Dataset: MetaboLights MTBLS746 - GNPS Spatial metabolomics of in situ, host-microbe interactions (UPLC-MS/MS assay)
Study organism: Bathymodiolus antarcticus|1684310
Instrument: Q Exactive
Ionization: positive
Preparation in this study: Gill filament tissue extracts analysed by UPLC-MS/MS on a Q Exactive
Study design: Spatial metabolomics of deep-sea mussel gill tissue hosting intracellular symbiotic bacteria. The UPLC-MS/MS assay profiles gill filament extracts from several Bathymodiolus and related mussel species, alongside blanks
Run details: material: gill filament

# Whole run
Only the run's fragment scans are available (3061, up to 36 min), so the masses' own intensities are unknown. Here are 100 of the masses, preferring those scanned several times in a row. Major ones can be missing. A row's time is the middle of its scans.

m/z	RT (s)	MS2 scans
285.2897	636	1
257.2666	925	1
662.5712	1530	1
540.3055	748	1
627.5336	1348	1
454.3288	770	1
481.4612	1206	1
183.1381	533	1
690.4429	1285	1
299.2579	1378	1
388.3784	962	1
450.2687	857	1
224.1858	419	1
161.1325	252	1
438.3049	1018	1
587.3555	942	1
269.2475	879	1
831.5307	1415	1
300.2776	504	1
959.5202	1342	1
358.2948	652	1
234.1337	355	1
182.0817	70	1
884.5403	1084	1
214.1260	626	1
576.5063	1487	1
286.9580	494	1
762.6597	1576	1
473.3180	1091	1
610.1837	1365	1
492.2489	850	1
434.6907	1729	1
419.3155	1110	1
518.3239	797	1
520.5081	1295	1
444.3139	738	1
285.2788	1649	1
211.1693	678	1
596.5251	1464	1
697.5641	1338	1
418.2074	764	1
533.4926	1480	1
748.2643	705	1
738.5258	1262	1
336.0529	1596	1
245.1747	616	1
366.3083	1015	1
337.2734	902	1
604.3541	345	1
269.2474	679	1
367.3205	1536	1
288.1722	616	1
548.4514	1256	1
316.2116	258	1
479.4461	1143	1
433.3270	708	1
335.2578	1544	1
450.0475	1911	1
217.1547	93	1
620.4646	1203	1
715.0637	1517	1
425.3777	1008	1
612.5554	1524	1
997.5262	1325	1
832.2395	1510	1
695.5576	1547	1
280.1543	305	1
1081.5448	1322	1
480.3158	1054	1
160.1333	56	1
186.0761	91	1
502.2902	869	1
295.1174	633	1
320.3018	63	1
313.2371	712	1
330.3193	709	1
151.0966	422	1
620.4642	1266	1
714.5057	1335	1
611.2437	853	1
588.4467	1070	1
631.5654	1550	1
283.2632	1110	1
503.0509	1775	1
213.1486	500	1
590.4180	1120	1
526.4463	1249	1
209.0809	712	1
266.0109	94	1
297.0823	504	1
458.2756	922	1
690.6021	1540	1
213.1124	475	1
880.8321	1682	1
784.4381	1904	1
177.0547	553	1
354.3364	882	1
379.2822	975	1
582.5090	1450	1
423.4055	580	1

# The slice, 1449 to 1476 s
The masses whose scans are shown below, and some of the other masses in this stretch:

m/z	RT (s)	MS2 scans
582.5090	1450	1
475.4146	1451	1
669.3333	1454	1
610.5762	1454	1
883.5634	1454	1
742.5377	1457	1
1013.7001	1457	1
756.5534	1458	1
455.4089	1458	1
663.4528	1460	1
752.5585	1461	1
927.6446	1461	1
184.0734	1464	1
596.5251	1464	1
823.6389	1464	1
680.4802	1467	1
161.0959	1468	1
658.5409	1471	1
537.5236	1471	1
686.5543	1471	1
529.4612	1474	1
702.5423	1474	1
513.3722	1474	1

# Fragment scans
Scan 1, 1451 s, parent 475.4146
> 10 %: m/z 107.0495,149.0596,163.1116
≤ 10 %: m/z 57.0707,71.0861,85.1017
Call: Likely octadecyl 3-(3-tert-butyl-4-hydroxyphenyl)propanoate, CCCCCCCCCCCCCCCCCCOC(=O)CCc1ccc(O)c(C(C)(C)C)c1 or a close isomer (C31H54O3, [M+H]+). Estimated probability 0.71. Class: Fatty Acyls.
Annotated peaks:
  163.1116 = C11H15O+
  149.0596 = C9H9O2+
  107.0495 = C7H7O+
  85.1017 = C6H13+
  71.0861 = C5H11+
  57.0707 = C4H9+

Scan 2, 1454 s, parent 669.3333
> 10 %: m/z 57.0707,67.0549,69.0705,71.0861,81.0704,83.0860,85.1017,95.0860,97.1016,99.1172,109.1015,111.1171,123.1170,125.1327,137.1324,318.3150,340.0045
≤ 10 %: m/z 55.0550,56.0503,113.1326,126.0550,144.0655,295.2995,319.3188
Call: Fragments with one fitting formula: 144.0655 C6H10NO3+, 137.1324 C10H17+, 126.0550 C6H8NO2+, 125.1327 C9H17+, 123.1170 C9H15+, 113.1326 C8H17+, 111.1171 C8H15+, 109.1015 C8H13+, 99.1172 C7H15+, 97.1016 C7H13+, 95.0860 C7H11+, 85.1017 C6H13+, 83.0860 C6H11+, 81.0704 C6H9+, 71.0861 C5H11+, 69.0705 C5H9+, 67.0549 C5H7+, 57.0707 C4H9+, 56.0503 C3H6N+, 55.0550 C4H7+. No confident formula. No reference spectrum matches.

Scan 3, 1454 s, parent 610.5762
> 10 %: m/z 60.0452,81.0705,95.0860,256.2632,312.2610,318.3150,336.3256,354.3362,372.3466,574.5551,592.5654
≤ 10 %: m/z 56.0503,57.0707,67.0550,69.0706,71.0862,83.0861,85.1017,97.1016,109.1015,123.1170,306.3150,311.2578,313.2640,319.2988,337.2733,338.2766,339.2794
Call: Tentatively the lipid Cer 38:1;O3 (C38H75NO4, [M+H]+).

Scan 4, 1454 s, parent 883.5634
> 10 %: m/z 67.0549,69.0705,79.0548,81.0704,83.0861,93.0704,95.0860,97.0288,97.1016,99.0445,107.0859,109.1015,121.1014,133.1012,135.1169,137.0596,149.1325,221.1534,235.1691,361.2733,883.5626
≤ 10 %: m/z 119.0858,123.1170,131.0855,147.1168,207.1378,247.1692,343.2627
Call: Fragments with one fitting formula: 149.1325 C11H17+, 147.1168 C11H15+, 135.1169 C10H15+, 133.1012 C10H13+, 131.0855 C10H11+, 123.1170 C9H15+, 121.1014 C9H13+, 119.0858 C9H11+, 109.1015 C8H13+, 107.0859 C8H11+, 99.0445 C5H7O2+, 97.1016 C7H13+, 97.0288 C5H5O2+, 95.0860 C7H11+, 93.0704 C7H9+, 83.0861 C6H11+, 81.0704 C6H9+, 79.0548 C6H7+, 69.0705 C5H9+, 67.0549 C5H7+. No confident formula. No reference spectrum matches.

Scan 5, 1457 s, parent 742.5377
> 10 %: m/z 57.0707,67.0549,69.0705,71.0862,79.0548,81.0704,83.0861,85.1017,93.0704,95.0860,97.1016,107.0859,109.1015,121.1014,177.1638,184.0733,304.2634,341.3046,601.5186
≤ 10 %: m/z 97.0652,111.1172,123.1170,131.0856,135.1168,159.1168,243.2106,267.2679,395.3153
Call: Ion formula C41H77NO8P+; adduct and structure open. Estimated probability 1.00.
Annotated peaks:
  601.5186 = C39H69O4+ loss of C2H8NO4P
  395.3153 = C24H43O4+
  304.2634 = C20H34NO+
  243.2106 = C18H27+
  184.0733 = C5H15NO4P+
  177.1638 = C13H21+
  159.1168 = C12H15+
  135.1168 = C10H15+
  131.0856 = C10H11+
  123.1170 = C9H15+
  121.1014 = C9H13+
  111.1172 = C8H15+
  109.1015 = C8H13+
  107.0859 = C8H11+
  97.1016 = C7H13+
  97.0652 = C6H9O+
  95.0860 = C7H11+
  93.0704 = C7H9+
  85.1017 = C6H13+
  83.0861 = C6H11+
  81.0704 = C6H9+
  79.0548 = C6H7+
  71.0862 = C5H11+
  69.0705 = C5H9+
  67.0549 = C5H7+
  57.0707 = C4H9+

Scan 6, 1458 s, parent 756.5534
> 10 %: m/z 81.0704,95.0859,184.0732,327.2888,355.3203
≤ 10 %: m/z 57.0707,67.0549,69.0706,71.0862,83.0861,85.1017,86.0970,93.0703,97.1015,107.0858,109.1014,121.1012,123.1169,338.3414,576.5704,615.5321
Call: Tentative composition C42H79NO8P+. Estimated probability 0.79.
Annotated peaks:
  184.0732 = C5H15NO4P+
  123.1169 = C9H15+
  121.1012 = C9H13+
  109.1014 = C8H13+
  107.0858 = C8H11+
  97.1015 = C7H13+
  95.0859 = C7H11+
  93.0703 = C7H9+
  86.0970 = C5H12N+
  85.1017 = C6H13+
  83.0861 = C6H11+
  81.0704 = C6H9+
  71.0862 = C5H11+
  69.0706 = C5H9+
  67.0549 = C5H7+
  57.0707 = C4H9+

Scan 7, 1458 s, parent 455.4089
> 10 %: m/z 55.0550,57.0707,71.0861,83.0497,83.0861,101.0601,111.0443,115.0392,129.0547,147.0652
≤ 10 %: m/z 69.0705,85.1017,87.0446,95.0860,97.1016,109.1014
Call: Ion C28H55O4+, likely [M+H]+ of C28H54O4; structure open. Estimated probability 0.99. Class: Fatty Acyls.
Annotated peaks:
  147.0652 = C6H11O4+
  129.0547 = C6H9O3+
  115.0392 = C5H7O3+
  111.0443 = C6H7O2+
  109.1014 = C8H13+
  101.0601 = C5H9O2+
  97.1016 = C7H13+
  95.0860 = C7H11+
  87.0446 = C4H7O2+
  85.1017 = C6H13+
  83.0861 = C6H11+
  83.0497 = C5H7O+
  71.0861 = C5H11+
  69.0705 = C5H9+
  57.0707 = C4H9+
  55.0550 = C4H7+
Candidates for C28H54O4 [M+H]+, with the chance of each:
  0.28 6-docosoxy-6-oxohexanoic acid, CCCCCCCCCCCCCCCCCCCCCCOC(=O)CCCCC(=O)O
  0.05 diundecyl hexanedioate, CCCCCCCCCCCOC(=O)CCCCC(=O)OCCCCCCCCCCC
  0.04 1-O-octyl 6-O-tetradecyl hexanedioate, CCCCCCCCCCCCCCOC(=O)CCCCC(=O)OCCCCCCCC
  0.63 none of these

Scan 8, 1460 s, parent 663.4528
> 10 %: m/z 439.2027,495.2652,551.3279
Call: [M+H]+ of C42H63O4P, probably Tris(2,4-di-tert-butylphenyl)phosphate, CC(C)(C)c1ccc(OP(=O)(Oc2ccc(C(C)(C)C)cc2C(C)(C)C)Oc2ccc(C(C)(C)C)cc2C(C)(C)C)c(C(C)(C)C)c1.

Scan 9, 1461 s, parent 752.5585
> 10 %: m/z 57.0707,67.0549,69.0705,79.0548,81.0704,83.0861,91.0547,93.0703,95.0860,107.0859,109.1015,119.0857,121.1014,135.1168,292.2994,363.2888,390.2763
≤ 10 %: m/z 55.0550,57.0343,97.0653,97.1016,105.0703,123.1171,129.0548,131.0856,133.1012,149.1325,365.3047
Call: Ion formula C43H79NO7P+; adduct and structure open. Estimated probability 0.99.
Annotated peaks:
  390.2763 = C24H38O4+•
  149.1325 = C11H17+
  135.1168 = C10H15+
  133.1012 = C10H13+
  131.0856 = C10H11+
  129.0548 = C6H9O3+
  123.1171 = C9H15+
  121.1014 = C9H13+
  119.0857 = C9H11+
  109.1015 = C8H13+
  107.0859 = C8H11+
  105.0703 = C8H9+
  97.1016 = C7H13+
  97.0653 = C6H9O+
  95.0860 = C7H11+
  93.0703 = C7H9+
  91.0547 = C7H7+
  83.0861 = C6H11+
  81.0704 = C6H9+
  79.0548 = C6H7+
  69.0705 = C5H9+
  67.0549 = C5H7+
  57.0707 = C4H9+
  57.0343 = C3H5O+
  55.0550 = C4H7+

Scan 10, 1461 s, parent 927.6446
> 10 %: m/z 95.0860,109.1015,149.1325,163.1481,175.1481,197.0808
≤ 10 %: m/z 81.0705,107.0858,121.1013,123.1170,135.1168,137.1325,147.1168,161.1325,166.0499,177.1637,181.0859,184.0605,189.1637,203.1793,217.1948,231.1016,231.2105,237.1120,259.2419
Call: Fragments with one fitting formula: 163.1481 C12H19+, 149.1325 C11H17+, 135.1168 C10H15+, 123.1170 C9H15+, 121.1013 C9H13+, 109.1015 C8H13+, 107.0858 C8H11+, 95.0860 C7H11+, 81.0705 C6H9+. No confident formula. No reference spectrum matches.

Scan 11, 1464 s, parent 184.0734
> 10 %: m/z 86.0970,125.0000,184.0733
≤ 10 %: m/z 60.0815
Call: Ion formula C5H15NO4P+; adduct and structure open. Estimated probability 1.00.
Annotated peaks:
  184.0733 = precursor
  125.0000 = C2H6O4P+ loss of C3H9N
  86.0970 = C5H12N+ loss of H3PO4
  60.0815 = C3H10N+ loss of C2H5O4P
Candidates for C5H14NO4P [M]+, with the chance of each:
  0.49 Phosphocholine, C[N+](C)(C)CCOP(=O)([O-])O
  0.51 none of these

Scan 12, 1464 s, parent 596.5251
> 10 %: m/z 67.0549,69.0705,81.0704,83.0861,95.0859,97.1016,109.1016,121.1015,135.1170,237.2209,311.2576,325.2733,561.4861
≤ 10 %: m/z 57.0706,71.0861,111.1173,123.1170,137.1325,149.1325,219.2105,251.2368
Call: [M+NH4]+ of DG 16:1_17:1, C36H66O5 (rule-based lipid annotation). Chain lengths come from the fragments; sn-positions and double-bond positions are open.
Annotated peaks:
  251.2368 = C17H31O+
  219.2105 = C16H27+
  149.1325 = C11H17+
  137.1325 = C10H17+
  135.1170 = C10H15+
  123.1170 = C9H15+
  121.1015 = C9H13+
  111.1173 = C8H15+
  109.1016 = C8H13+
  97.1016 = C7H13+
  95.0859 = C7H11+
  83.0861 = C6H11+
  81.0704 = C6H9+
  71.0861 = C5H11+
  69.0705 = C5H9+
  67.0549 = C5H7+
  57.0706 = C4H9+

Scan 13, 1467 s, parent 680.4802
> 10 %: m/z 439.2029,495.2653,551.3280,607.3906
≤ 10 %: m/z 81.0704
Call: Tentative composition C42H67NO4P+. Another ion of the same compound would help confirm this.

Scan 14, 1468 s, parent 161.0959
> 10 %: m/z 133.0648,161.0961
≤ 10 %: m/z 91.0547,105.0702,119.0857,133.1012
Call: Ion formula C11H13O+; adduct and structure open. Estimated probability 1.00.
Annotated peaks:
  161.0961 = precursor
  133.1012 = C10H13+ loss of CO
  133.0648 = C9H9O+ loss of C2H4
  119.0857 = C9H11+ loss of C2H2O
  105.0702 = C8H9+ loss of C3H4O
  91.0547 = C7H7+ loss of C4H6O

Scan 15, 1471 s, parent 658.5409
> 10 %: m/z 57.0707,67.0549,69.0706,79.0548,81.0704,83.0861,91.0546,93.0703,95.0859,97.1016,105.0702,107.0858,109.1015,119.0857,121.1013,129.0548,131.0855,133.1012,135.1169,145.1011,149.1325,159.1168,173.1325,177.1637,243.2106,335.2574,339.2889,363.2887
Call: Ion formula C41H72NO5+; adduct and structure open. Estimated probability 1.00. Class: Glycerolipids.
Annotated peaks:
  243.2106 = C18H27+
  177.1637 = C13H21+
  173.1325 = C13H17+
  159.1168 = C12H15+
  149.1325 = C11H17+
  145.1011 = C11H13+
  135.1169 = C10H15+
  133.1012 = C10H13+
  131.0855 = C10H11+
  129.0548 = C6H9O3+
  121.1013 = C9H13+
  119.0857 = C9H11+
  109.1015 = C8H13+
  107.0858 = C8H11+
  105.0702 = C8H9+
  97.1016 = C7H13+
  95.0859 = C7H11+
  93.0703 = C7H9+
  91.0546 = C7H7+
  83.0861 = C6H11+
  81.0704 = C6H9+
  79.0548 = C6H7+
  69.0706 = C5H9+
  67.0549 = C5H7+
  57.0707 = C4H9+

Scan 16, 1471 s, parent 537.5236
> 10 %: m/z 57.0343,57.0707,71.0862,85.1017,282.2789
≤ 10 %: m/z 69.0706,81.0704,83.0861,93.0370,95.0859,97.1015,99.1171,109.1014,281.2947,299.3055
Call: Tentative composition C35H69O3+. Estimated probability 0.60.
Annotated peaks:
  109.1014 = C8H13+
  99.1171 = C7H15+
  97.1015 = C7H13+
  95.0859 = C7H11+
  85.1017 = C6H13+
  83.0861 = C6H11+
  81.0704 = C6H9+
  71.0862 = C5H11+
  69.0706 = C5H9+
  57.0707 = C4H9+
  57.0343 = C3H5O+

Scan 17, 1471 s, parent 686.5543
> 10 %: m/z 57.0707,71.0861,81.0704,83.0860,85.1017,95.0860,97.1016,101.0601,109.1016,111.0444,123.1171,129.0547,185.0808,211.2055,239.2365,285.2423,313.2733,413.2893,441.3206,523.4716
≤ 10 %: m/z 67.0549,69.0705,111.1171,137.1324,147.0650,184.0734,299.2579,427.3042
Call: Ion formula C39H76NO8+; adduct and structure open. Estimated probability 0.99.
Annotated peaks:
  299.2579 = C18H35O3+
  285.2423 = C17H33O3+
  211.2055 = C14H27O+
  185.0808 = C9H13O4+
  147.0650 = C6H11O4+
  137.1324 = C10H17+
  129.0547 = C6H9O3+
  123.1171 = C9H15+
  111.1171 = C8H15+
  111.0444 = C6H7O2+
  109.1016 = C8H13+
  101.0601 = C5H9O2+
  97.1016 = C7H13+
  95.0860 = C7H11+
  85.1017 = C6H13+
  83.0860 = C6H11+
  81.0704 = C6H9+
  71.0861 = C5H11+
  69.0705 = C5H9+
  67.0549 = C5H7+
  57.0707 = C4H9+

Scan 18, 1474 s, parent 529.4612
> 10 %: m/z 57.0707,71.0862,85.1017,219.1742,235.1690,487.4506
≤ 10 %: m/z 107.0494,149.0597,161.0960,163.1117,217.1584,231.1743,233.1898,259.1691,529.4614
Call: Tentative composition C35H61O3+. Estimated probability 0.69.
Annotated peaks:
  529.4614 = precursor
  487.4506 = C33H59O2+ loss of C2H2O
  259.1691 = C17H23O2+
  235.1690 = C15H23O2+
  233.1898 = C16H25O+
  231.1743 = C16H23O+
  219.1742 = C15H23O+
  217.1584 = C15H21O+
  163.1117 = C11H15O+
  161.0960 = C11H13O+
  149.0597 = C9H9O2+
  107.0494 = C7H7O+
  85.1017 = C6H13+
  71.0862 = C5H11+
  57.0707 = C4H9+

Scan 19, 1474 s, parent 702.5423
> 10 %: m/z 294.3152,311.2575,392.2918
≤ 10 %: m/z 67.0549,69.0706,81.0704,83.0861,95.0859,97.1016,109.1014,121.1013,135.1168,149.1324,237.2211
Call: Ion formula C39H77NO7P+; adduct and structure open.

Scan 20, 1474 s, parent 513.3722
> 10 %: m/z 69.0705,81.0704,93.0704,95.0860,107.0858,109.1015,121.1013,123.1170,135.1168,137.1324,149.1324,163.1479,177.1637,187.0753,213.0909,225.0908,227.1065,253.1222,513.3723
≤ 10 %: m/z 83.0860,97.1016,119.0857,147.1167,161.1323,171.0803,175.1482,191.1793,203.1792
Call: [M+H]+ of C36H48O2; a weak lead is CC(C)=CCCC(C)=CCCC(C)=CCCC(C)=CCCC(C)=CCC1=C(C)C(=O)c2ccccc2C1=O or something close to it. Estimated probability 0.52.
Annotated peaks:
  513.3723 = precursor
  253.1222 = C17H17O2+
  227.1065 = C15H15O2+
  225.0908 = C15H13O2+
  213.0909 = C14H13O2+
  203.1792 = C15H23+
  191.1793 = C14H23+
  187.0753 = C12H11O2+
  177.1637 = C13H21+
  175.1482 = C13H19+
  171.0803 = C12H11O+
  163.1479 = C12H19+
  161.1323 = C12H17+
  149.1324 = C11H17+
  147.1167 = C11H15+
  137.1324 = C10H17+
  135.1168 = C10H15+
  123.1170 = C9H15+
  121.1013 = C9H13+
  119.0857 = C9H11+
  109.1015 = C8H13+
  107.0858 = C8H11+
  97.1016 = C7H13+
  95.0860 = C7H11+
  93.0704 = C7H9+
  83.0860 = C6H11+
  81.0704 = C6H9+
  69.0705 = C5H9+
Candidates for C36H48O2 [M+H]+, with the chance of each:
  0.46 CC(C)=CCCC(C)=CCCC(C)=CCCC(C)=CCCC(C)=CCC1=C(C)C(=O)c2ccccc2C1=O
  0.54 none of these

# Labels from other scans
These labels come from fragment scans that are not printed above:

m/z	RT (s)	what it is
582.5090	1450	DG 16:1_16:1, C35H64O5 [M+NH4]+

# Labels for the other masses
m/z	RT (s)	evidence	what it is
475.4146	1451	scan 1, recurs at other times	likely octadecyl 3-(3-tert-butyl-4-hydroxyphenyl)propanoate or an isomer, C31H54O3 [M+H]+, usually a lab contaminant (perhaps background, or a peak's tail)
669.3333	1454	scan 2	not assigned
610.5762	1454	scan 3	tentatively Cer 38:1;O3, C38H75NO4 [M+H]+
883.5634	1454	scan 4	not assigned
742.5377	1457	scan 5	C41H77NO8P+
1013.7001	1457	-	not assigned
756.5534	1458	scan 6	tentatively C42H79NO8P+
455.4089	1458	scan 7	probably C28H54O4 [M+H]+
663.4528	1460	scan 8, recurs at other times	likely Tris(2,4-di-tert-butylphenyl)phosphate, C42H63O4P [M+H]+, usually a lab contaminant (perhaps background, or a peak's tail)
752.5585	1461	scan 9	C43H79NO7P+
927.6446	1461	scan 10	not assigned
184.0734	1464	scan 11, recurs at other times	C5H15NO4P+ (perhaps background, or a peak's tail)
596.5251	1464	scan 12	DG 16:1_17:1, C36H66O5 [M+NH4]+
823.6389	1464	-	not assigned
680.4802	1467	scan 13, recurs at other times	tentatively C42H67NO4P+ (perhaps background, or a peak's tail)
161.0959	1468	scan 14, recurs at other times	C11H13O+ (perhaps background, or a peak's tail)
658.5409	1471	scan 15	C41H72NO5+
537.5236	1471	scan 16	tentatively C35H69O3+
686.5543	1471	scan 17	C39H76NO8+
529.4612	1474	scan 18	tentatively C35H61O3+
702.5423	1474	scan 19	probably C39H77NO7P+
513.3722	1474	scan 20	tentatively CC(C)=CCCC(C)=CCCC(C)=CCCC(C)=CCCC(C)=CCC1=C(C)C(=O)c2ccccc2C1=O or an isomer, C36H48O2 [M+H]+